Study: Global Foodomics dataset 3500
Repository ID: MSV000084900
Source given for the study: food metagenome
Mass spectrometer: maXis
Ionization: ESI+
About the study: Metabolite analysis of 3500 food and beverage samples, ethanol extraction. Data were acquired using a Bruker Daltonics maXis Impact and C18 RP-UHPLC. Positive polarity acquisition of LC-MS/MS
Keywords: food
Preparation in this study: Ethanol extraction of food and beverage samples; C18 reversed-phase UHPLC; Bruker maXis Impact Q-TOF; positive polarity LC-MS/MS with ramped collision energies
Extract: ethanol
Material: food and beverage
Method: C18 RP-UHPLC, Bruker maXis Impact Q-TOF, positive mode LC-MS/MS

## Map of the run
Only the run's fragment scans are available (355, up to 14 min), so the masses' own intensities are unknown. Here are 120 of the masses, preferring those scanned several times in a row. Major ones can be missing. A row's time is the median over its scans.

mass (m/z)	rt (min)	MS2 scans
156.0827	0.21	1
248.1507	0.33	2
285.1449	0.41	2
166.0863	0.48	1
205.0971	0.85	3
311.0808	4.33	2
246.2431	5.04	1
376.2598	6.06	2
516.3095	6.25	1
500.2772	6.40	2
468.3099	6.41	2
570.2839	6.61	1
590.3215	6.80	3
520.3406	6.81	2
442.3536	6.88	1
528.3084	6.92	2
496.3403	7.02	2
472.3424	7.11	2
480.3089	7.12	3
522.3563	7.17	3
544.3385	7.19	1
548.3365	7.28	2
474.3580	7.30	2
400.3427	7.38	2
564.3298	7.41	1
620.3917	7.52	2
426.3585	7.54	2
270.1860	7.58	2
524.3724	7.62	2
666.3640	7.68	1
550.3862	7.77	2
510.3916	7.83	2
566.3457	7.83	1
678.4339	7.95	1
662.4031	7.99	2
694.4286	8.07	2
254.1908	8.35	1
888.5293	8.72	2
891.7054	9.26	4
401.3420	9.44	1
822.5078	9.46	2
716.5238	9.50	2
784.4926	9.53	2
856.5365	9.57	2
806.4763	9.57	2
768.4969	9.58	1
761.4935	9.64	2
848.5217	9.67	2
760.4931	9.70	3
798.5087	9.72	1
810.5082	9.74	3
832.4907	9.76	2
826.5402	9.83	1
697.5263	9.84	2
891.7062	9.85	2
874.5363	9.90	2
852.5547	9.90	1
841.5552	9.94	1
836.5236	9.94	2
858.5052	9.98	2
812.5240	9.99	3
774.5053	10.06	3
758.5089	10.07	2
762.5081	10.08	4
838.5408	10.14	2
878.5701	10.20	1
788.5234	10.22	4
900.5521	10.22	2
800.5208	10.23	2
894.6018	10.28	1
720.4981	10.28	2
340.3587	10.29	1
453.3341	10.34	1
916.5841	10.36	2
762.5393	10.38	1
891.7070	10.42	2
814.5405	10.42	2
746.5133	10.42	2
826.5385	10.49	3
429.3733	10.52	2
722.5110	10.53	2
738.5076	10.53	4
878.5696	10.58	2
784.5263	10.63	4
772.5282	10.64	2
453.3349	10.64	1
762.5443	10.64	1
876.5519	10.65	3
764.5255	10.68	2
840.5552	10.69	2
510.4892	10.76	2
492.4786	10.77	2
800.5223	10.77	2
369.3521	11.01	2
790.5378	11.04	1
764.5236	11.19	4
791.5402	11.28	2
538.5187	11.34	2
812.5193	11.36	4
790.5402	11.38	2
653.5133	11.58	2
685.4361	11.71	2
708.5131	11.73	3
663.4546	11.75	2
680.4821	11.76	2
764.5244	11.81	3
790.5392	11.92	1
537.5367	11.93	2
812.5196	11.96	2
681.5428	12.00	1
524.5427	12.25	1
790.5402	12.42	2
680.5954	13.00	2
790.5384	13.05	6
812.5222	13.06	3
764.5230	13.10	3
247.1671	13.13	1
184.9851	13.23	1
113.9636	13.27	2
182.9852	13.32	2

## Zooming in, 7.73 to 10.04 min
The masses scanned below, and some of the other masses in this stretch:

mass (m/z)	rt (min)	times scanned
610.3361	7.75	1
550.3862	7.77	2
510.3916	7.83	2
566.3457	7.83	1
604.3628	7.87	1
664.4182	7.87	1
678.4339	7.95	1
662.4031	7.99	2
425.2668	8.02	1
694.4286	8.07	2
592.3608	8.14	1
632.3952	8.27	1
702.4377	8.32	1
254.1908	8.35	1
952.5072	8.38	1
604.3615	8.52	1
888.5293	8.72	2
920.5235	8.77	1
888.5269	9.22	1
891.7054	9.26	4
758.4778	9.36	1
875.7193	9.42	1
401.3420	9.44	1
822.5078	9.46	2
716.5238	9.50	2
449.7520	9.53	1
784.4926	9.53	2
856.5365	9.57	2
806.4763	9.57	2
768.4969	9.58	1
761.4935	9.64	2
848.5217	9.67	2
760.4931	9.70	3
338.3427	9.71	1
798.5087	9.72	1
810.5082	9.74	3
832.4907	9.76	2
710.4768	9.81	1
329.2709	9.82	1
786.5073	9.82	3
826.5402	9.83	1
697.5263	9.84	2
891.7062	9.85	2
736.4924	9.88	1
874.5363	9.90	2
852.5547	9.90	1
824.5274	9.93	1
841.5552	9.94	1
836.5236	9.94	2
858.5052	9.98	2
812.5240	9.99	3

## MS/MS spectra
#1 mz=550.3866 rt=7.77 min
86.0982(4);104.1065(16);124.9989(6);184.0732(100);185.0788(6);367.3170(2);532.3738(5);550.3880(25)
Lipid: LPC 20:1 (C28H56NO7P, [M+H]+). The chain is known only by its carbons and double bonds.
Fragment ions:
550.3880 = C28H57NO7P+ (precursor)
532.3738 = C28H55NO6P+ loss of H2O
124.9989 = C2H6O4P+
104.1065 = C5H14NO+

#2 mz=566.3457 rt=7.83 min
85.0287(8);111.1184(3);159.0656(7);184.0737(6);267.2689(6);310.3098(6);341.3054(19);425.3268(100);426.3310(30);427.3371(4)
The ion is C27H53NO9P+. Estimated probability 0.95.
Fragment ions:
425.3268 = C25H45O5+
341.3054 = C21H41O3+
310.3098 = C20H40NO+
267.2689 = C18H35O+
159.0656 = C7H11O4+
85.0287 = C4H5O2+

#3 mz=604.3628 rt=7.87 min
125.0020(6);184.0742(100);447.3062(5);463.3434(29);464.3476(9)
Tentative composition C30H55NO9P+. Estimated probability 0.72.
Fragment ions:
463.3434 = C28H47O5+

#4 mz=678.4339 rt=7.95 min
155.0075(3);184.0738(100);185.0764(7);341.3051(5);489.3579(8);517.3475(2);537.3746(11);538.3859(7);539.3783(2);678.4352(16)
Likely the lipid PS 28:1 (C34H64NO10P, [M+H]+). Estimated probability 0.73.
Fragment ions:
678.4352 = C34H65NO10P+ (precursor)
538.3859 = C27H57NO7P+
341.3051 = C21H41O3+

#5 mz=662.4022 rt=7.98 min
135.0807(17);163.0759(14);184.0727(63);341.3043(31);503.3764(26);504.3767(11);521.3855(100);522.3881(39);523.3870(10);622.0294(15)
The ion is C33H61NO10P+. Estimated probability 0.99.
Fragment ions:
521.3855 = C31H53O6+
341.3043 = C21H41O3+
163.0759 = C10H11O2+
135.0807 = C9H11O+

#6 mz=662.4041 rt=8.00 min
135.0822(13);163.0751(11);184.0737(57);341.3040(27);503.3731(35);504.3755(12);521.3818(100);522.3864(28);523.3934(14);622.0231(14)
The ion is C33H61NO10P+. Estimated probability 0.99.
Fragment ions:
523.3934 = C31H56O4P+
521.3818 = C31H53O6+
503.3731 = C31H51O5+
341.3040 = C21H41O3+
163.0751 = C10H11O2+

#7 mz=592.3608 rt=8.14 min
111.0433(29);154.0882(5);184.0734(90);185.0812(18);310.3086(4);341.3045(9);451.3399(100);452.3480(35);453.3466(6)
The ion is C29H55NO9P+. Estimated probability 0.93.
Fragment ions:
452.3480 = C23H51NO5P+
451.3399 = C27H47O5+
341.3045 = C21H41O3+
185.0812 = C9H13O4+
111.0433 = C6H7O2+

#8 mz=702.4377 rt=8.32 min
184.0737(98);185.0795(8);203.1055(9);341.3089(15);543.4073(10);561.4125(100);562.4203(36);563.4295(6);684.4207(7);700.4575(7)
Tentative composition C36H65NO10P+. Estimated probability 0.85.
Fragment ions:
684.4207 = C36H63NO9P+ loss of H2O
563.4295 = C34H59O6+
562.4203 = C30H61NO6P+
561.4125 = C34H57O6+
543.4073 = C34H55O5+
341.3089 = C24H39N+•
203.1055 = C13H15O2+

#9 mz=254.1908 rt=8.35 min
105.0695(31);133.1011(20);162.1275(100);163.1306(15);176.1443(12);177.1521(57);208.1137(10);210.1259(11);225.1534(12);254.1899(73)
The ion is C18H24N+. Estimated probability 0.98.
Fragment ions:
254.1899 = C18H24N+ (precursor)
177.1521 = C12H19N+•
176.1443 = C12H18N+ loss of C6H6
162.1275 = C11H16N+ loss of C7H8
133.1011 = C10H13+
105.0695 = C8H9+

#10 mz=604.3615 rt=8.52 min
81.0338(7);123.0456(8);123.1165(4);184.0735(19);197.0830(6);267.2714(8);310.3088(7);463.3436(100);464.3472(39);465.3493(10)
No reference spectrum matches. Tentative formulas, best first: C30H55NO9P+, score 0.54. The first would be C30H54NO9P as [M+H]+. Under C30H55NO9P+: peaks explained: 463.3436 C28H47O5+, 310.3088 C20H40NO+, 123.1165 C9H15+, 81.0338 C5H5O+. Precursor loses C2H8NO4P to 463.3436.

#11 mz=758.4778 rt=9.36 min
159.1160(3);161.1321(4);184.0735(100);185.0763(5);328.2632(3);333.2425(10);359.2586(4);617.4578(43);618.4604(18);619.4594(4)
Tentative composition C43H69NO8P+. Estimated probability 0.54.
Fragment ions:
617.4578 = C41H61O4+
333.2425 = C21H33O3+

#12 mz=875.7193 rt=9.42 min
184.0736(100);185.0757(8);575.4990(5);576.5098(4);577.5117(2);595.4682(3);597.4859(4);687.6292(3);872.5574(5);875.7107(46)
Tentative composition C49H100N2O8P+. Estimated probability 0.66.

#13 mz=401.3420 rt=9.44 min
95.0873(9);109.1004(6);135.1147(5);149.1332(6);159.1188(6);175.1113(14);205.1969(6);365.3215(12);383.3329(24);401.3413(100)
C27H45O2+; most likely C27H44O2 as [M+H]+. No structure assigned. Estimated probability 0.82.
Fragment ions:
401.3413 = C27H45O2+ (precursor)
383.3329 = C27H43O+ loss of H2O
365.3215 = C27H41+ loss of 2 H2O
175.1113 = C12H15O+
149.1332 = C11H17+
109.1004 = C8H13+
Candidates, with the chance of each:
alfacalcidol, C=C1C(=CC=C2CCCC3(C)C2CCC3C(C)CCCC(C)C)CC(O)CC1O as [M+H]+ 0.32
cholesta-5,7-dien-3beta,25-diol, CC(CCCC(C)(C)O)C1CCC2C3=CC=C4CC(O)CCC4(C)C3CCC21C as [M+H]+ 0.09
7alpha,25-dihydroxycholesterol, CC(CCCC(C)(C)O)C1CCC2C3C(O)C=C4CC(O)CCC4(C)C3CCC12C as [M+H-H2O]+ 0.08
7-Oxocholesterol, CC(C)CCCC(C)C1CCC2C3C(=O)C=C4CC(O)CCC4(C)C3CCC12C as [M+H]+ 0.05
other 0.46

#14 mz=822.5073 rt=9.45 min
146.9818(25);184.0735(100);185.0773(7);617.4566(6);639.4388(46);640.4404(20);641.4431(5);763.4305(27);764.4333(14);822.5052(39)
The ion is C46H74NNaO8P+. Estimated probability 0.98.
Fragment ions:
822.5052 = C46H74NNaO8P+ (precursor)
763.4305 = C43H65NaO8P+ loss of C3H9N
146.9818 = C2H5NaO4P+

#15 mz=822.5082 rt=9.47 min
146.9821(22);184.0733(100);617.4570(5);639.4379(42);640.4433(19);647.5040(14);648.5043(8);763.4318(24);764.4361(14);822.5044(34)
The ion is C46H74NNaO8P+. Estimated probability 0.98. Likely class: Glycerophospholipids.
Fragment ions:
822.5044 = C46H74NNaO8P+ (precursor)
764.4361 = C43H66NaO8P+•
763.4318 = C43H65NaO8P+ loss of C3H9N
146.9821 = C2H5NaO4P+

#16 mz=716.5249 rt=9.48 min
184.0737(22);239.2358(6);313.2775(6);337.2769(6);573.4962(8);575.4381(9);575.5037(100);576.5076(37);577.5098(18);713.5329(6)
The ion is C39H75NO8P+. Estimated probability 1.00.
Fragment ions:
575.5037 = C37H67O4+
239.2358 = C16H31O+

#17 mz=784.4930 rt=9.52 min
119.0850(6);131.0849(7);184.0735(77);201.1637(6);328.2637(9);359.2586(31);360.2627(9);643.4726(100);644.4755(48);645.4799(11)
The ion is C45H71NO8P+. Estimated probability 0.95.
Fragment ions:
643.4726 = C43H63O4+
359.2586 = C23H35O3+
328.2637 = C22H34NO+
201.1637 = C15H21+
131.0849 = C10H11+
119.0850 = C9H11+

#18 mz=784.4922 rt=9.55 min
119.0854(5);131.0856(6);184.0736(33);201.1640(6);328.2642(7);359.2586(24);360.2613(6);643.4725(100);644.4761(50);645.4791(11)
The ion is C45H71NO8P+. Estimated probability 0.95. Likely class: Glycerophospholipids.
Fragment ions:
643.4725 = C43H63O4+
359.2586 = C23H35O3+
328.2642 = C22H34NO+
201.1640 = C15H21+
131.0856 = C10H11+
119.0854 = C9H11+

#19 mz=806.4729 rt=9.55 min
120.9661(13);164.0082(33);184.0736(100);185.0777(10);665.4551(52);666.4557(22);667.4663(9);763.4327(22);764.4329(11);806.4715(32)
The ion is C45H70NNaO8P+. Estimated probability 0.92.
Fragment ions:
806.4715 = C45H70NNaO8P+ (precursor)
763.4327 = C43H65NaO8P+ loss of C2H5N
164.0082 = C2H8NNaO4P+

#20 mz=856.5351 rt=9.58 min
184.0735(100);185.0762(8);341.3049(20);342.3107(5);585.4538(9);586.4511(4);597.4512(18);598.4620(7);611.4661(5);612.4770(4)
Tentative composition C43H80NNaO12P+. This ion alone may not settle the call. Estimated probability 0.71.
Fragment ions:
585.4538 = C37H61O5+
341.3049 = C21H41O3+

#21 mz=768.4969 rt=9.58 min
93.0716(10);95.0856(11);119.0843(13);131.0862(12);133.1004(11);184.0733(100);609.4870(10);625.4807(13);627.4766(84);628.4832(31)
Tentative composition C45H71NO7P+. Estimated probability 0.86.
Fragment ions:
627.4766 = C43H63O3+
609.4870 = C40H65O4+
133.1004 = C10H13+
131.0862 = C10H11+
95.0856 = C7H11+

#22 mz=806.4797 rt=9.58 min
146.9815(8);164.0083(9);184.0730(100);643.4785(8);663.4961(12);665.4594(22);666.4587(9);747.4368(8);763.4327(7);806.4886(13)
The ion is C45H70NNaO8P+. Estimated probability 0.92.
Fragment ions:
763.4327 = C43H65NaO8P+ loss of C2H5N
164.0083 = C2H8NNaO4P+
146.9815 = C2H5NaO4P+

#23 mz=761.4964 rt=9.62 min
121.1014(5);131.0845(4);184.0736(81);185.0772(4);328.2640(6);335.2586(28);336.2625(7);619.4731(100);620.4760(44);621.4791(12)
The ion is C43H71NO8P+. What was isolated is the M+1 isotope of that ion. Estimated probability 0.92.

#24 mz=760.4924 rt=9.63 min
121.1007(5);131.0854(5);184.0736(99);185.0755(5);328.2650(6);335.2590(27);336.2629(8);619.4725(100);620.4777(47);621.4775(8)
The ion is C43H71NO8P+. Estimated probability 0.99.
Fragment ions:
619.4725 = C41H63O4+
335.2590 = C21H35O3+
328.2650 = C22H34NO+
131.0854 = C10H11+
121.1007 = C9H13+

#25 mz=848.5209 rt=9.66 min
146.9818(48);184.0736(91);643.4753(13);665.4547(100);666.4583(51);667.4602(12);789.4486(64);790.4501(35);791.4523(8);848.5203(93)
The ion is C48H76NNaO8P+. Estimated probability 0.97. Likely class: Glycerophospholipids.
Fragment ions:
848.5203 = C48H76NNaO8P+ (precursor)
790.4501 = C45H68NaO8P+•
789.4486 = C45H67NaO8P+ loss of C3H9N
146.9818 = C2H5NaO4P+

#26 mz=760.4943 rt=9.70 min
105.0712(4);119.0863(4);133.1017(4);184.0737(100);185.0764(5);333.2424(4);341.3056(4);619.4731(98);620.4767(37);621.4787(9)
The ion is C43H71NO8P+. Estimated probability 0.99.
Fragment ions:
619.4731 = C41H63O4+
341.3056 = C21H41O3+
333.2424 = C21H33O3+
133.1017 = C10H13+

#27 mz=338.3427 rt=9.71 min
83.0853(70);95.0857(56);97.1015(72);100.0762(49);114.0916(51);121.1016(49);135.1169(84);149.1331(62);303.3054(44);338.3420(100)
C22H44NO+; most likely C22H43NO as [M+H]+. No structure assigned. Estimated probability 0.97.
Fragment ions:
338.3420 = C22H44NO+ (precursor)
303.3054 = C22H39+ loss of H2O + NH3
149.1331 = C11H17+
135.1169 = C10H15+
121.1016 = C9H13+
114.0916 = C6H12NO+
100.0762 = C5H10NO+
97.1015 = C7H13+
95.0857 = C7H11+
83.0853 = C6H11+

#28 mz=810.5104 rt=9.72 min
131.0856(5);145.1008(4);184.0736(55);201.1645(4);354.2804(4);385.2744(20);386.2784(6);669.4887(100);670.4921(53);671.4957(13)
The ion is C47H73NO8P+. Estimated probability 0.97.
Fragment ions:
669.4887 = C45H65O4+
385.2744 = C25H37O3+
201.1645 = C15H21+
145.1008 = C11H13+
131.0856 = C10H11+

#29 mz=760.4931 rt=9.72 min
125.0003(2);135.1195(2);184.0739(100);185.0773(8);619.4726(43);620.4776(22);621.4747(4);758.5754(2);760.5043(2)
The ion is C41H72NNaO8P+. Estimated probability 0.91.

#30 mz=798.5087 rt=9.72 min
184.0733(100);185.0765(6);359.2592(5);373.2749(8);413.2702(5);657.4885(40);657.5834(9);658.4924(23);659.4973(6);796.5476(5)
The ion is best explained as C46H73NO8P+.
Fragment ions:
657.4885 = C44H65O4+
413.2702 = C26H37O4+
373.2749 = C24H37O3+
359.2592 = C23H35O3+

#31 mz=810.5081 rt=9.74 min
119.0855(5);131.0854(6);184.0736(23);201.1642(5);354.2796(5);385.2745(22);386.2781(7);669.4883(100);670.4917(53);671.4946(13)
The ion is C47H73NO8P+. Estimated probability 0.97.
Fragment ions:
669.4883 = C45H65O4+
385.2745 = C25H37O3+
354.2796 = C24H36NO+
201.1642 = C15H21+
131.0854 = C10H11+
119.0855 = C9H11+

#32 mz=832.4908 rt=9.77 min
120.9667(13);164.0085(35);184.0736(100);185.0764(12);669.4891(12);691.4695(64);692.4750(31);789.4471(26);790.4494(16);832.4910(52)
The ion is C47H72NNaO8P+. Estimated probability 0.94. Likely class: Glycerophospholipids.
Fragment ions:
832.4910 = C47H72NNaO8P+ (precursor)
789.4471 = C45H67NaO8P+ loss of C2H5N
691.4695 = C45H64NaO4+
164.0085 = C2H8NNaO4P+

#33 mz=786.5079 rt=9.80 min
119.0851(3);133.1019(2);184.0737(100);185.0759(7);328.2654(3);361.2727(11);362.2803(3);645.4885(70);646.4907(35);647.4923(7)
The ion is C45H73NO8P+. Estimated probability 0.97.
Fragment ions:
645.4885 = C43H65O4+
361.2727 = C23H37O3+

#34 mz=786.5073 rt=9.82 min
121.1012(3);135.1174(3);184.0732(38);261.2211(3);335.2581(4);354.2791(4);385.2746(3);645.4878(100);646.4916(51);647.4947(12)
The ion is C45H73NO8P+. Estimated probability 0.97. Likely class: Glycerophospholipids.
Fragment ions:
645.4878 = C43H65O4+
354.2791 = C24H36NO+

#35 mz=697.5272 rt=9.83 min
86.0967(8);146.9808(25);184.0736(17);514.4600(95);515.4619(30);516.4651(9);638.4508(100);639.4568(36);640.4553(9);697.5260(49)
C37H75N2NaO6P+; most likely C37H75N2O6P as [M+Na]+. No structure assigned. Estimated probability 0.98. Likely class: Sphingolipids.
Fragment ions:
697.5260 = C37H75N2NaO6P+ (precursor)
638.4508 = C34H66NNaO6P+ loss of C3H9N
86.0967 = C5H12N+

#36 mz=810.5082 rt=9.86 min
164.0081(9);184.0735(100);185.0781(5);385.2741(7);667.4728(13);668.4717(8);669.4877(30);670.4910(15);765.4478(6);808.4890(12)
Formula only (level 4): ion C47H73NO8P+; adduct uncertain.
Fragment ions:
765.4478 = C45H66O8P+ loss of C2H7N
669.4877 = C45H65O4+
385.2741 = C25H37O3+

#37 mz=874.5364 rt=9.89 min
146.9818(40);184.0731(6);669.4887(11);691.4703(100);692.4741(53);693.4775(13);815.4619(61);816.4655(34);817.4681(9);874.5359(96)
[M+Na]+ of PC 42:11, C50H78NO8P. Estimated probability 0.97.
Fragment ions:
874.5359 = C50H78NNaO8P+ (precursor)
816.4655 = C47H70NaO8P+•
815.4619 = C47H69NaO8P+ loss of C3H9N
146.9818 = C2H5NaO4P+

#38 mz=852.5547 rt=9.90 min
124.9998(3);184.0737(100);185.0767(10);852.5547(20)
Comes out with scan 37, and the two masses fit one molecule, C50H78NO8P, as [M+Na]+ there and [M+H]+ here. Fragments are those of a phosphatidylcholine. Mass fits PC 42:11, C50H78NO8P, as [M+H]+.

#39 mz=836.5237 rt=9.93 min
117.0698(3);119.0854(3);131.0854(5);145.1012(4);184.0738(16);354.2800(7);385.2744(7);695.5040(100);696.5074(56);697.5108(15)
The ion is C49H75NO8P+. Estimated probability 0.97. Likely class: Glycerophospholipids.
Fragment ions:
695.5040 = C47H67O4+
385.2744 = C25H37O3+
354.2800 = C24H36NO+
131.0854 = C10H11+

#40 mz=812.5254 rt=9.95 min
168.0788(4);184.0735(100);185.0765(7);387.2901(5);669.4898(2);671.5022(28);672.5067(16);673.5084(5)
The ion is C47H75NO8P+. Estimated probability 0.97.
Fragment ions:
387.2901 = C25H39O3+

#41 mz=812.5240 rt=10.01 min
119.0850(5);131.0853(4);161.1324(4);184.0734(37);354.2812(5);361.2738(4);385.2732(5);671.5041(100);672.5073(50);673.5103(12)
The ion is C47H75NO8P+. Estimated probability 0.99.
Fragment ions:
671.5041 = C45H67O4+
354.2812 = C24H36NO+
161.1324 = C12H17+
119.0850 = C9H11+

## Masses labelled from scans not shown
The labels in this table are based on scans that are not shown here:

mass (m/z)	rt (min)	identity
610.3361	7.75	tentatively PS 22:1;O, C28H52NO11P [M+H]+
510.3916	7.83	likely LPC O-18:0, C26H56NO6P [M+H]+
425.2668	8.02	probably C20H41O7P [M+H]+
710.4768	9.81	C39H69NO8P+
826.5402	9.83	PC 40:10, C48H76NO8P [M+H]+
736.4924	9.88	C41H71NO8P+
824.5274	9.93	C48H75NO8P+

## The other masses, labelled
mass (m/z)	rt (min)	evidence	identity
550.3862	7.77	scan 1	LPC 20:1, C28H56NO7P [M+H]+
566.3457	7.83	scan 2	C27H53NO9P+
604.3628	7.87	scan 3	tentatively C30H55NO9P+
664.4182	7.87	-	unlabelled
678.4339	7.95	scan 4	likely PS 28:1, C34H64NO10P [M+H]+
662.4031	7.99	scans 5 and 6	C33H61NO10P+
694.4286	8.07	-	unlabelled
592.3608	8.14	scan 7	C29H55NO9P+
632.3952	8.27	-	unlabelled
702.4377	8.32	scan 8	tentatively C36H65NO10P+
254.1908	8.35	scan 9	C18H24N+
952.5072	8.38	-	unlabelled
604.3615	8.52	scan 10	unlabelled
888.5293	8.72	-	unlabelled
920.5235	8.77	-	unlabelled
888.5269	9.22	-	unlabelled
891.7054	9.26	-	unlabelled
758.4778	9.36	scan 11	tentatively C43H69NO8P+
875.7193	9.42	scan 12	tentatively C49H100N2O8P+
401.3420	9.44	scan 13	probably C27H44O2 [M+H]+
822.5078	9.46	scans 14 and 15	C46H74NNaO8P+
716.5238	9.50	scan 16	C39H75NO8P+
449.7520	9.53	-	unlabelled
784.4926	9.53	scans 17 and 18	C45H71NO8P+
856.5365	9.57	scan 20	tentatively C43H80NNaO12P+
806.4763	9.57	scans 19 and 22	C45H70NNaO8P+
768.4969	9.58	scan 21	tentatively C45H71NO7P+
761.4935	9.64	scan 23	perhaps an isotope peak of C43H71NO8P+
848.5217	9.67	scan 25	C48H76NNaO8P+
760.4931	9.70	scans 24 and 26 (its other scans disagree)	C43H71NO8P+
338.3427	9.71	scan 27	probably C22H43NO [M+H]+
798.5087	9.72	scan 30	C46H73NO8P+
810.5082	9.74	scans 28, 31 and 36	C47H73NO8P+
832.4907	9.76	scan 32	C47H72NNaO8P+
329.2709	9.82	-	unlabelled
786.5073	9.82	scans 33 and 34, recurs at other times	C45H73NO8P+ (perhaps background, or a peak's tail)
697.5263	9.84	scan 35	probably C37H75N2O6P [M+Na]+
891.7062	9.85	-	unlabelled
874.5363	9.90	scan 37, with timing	probably [M+Na]+ of the molecule that gives 852.5547 (PC 42:11)
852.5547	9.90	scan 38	PC 42:11, C50H78NO8P [M+H]+
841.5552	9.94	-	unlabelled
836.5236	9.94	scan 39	C49H75NO8P+
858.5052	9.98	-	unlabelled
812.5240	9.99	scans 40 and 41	C47H75NO8P+

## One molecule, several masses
- At 9.90 min, 2 masses probably come from one molecule, PC 42:11 (C50H78NO8P): 852.5547 [M+H]+ and 874.5363 [M+Na]+.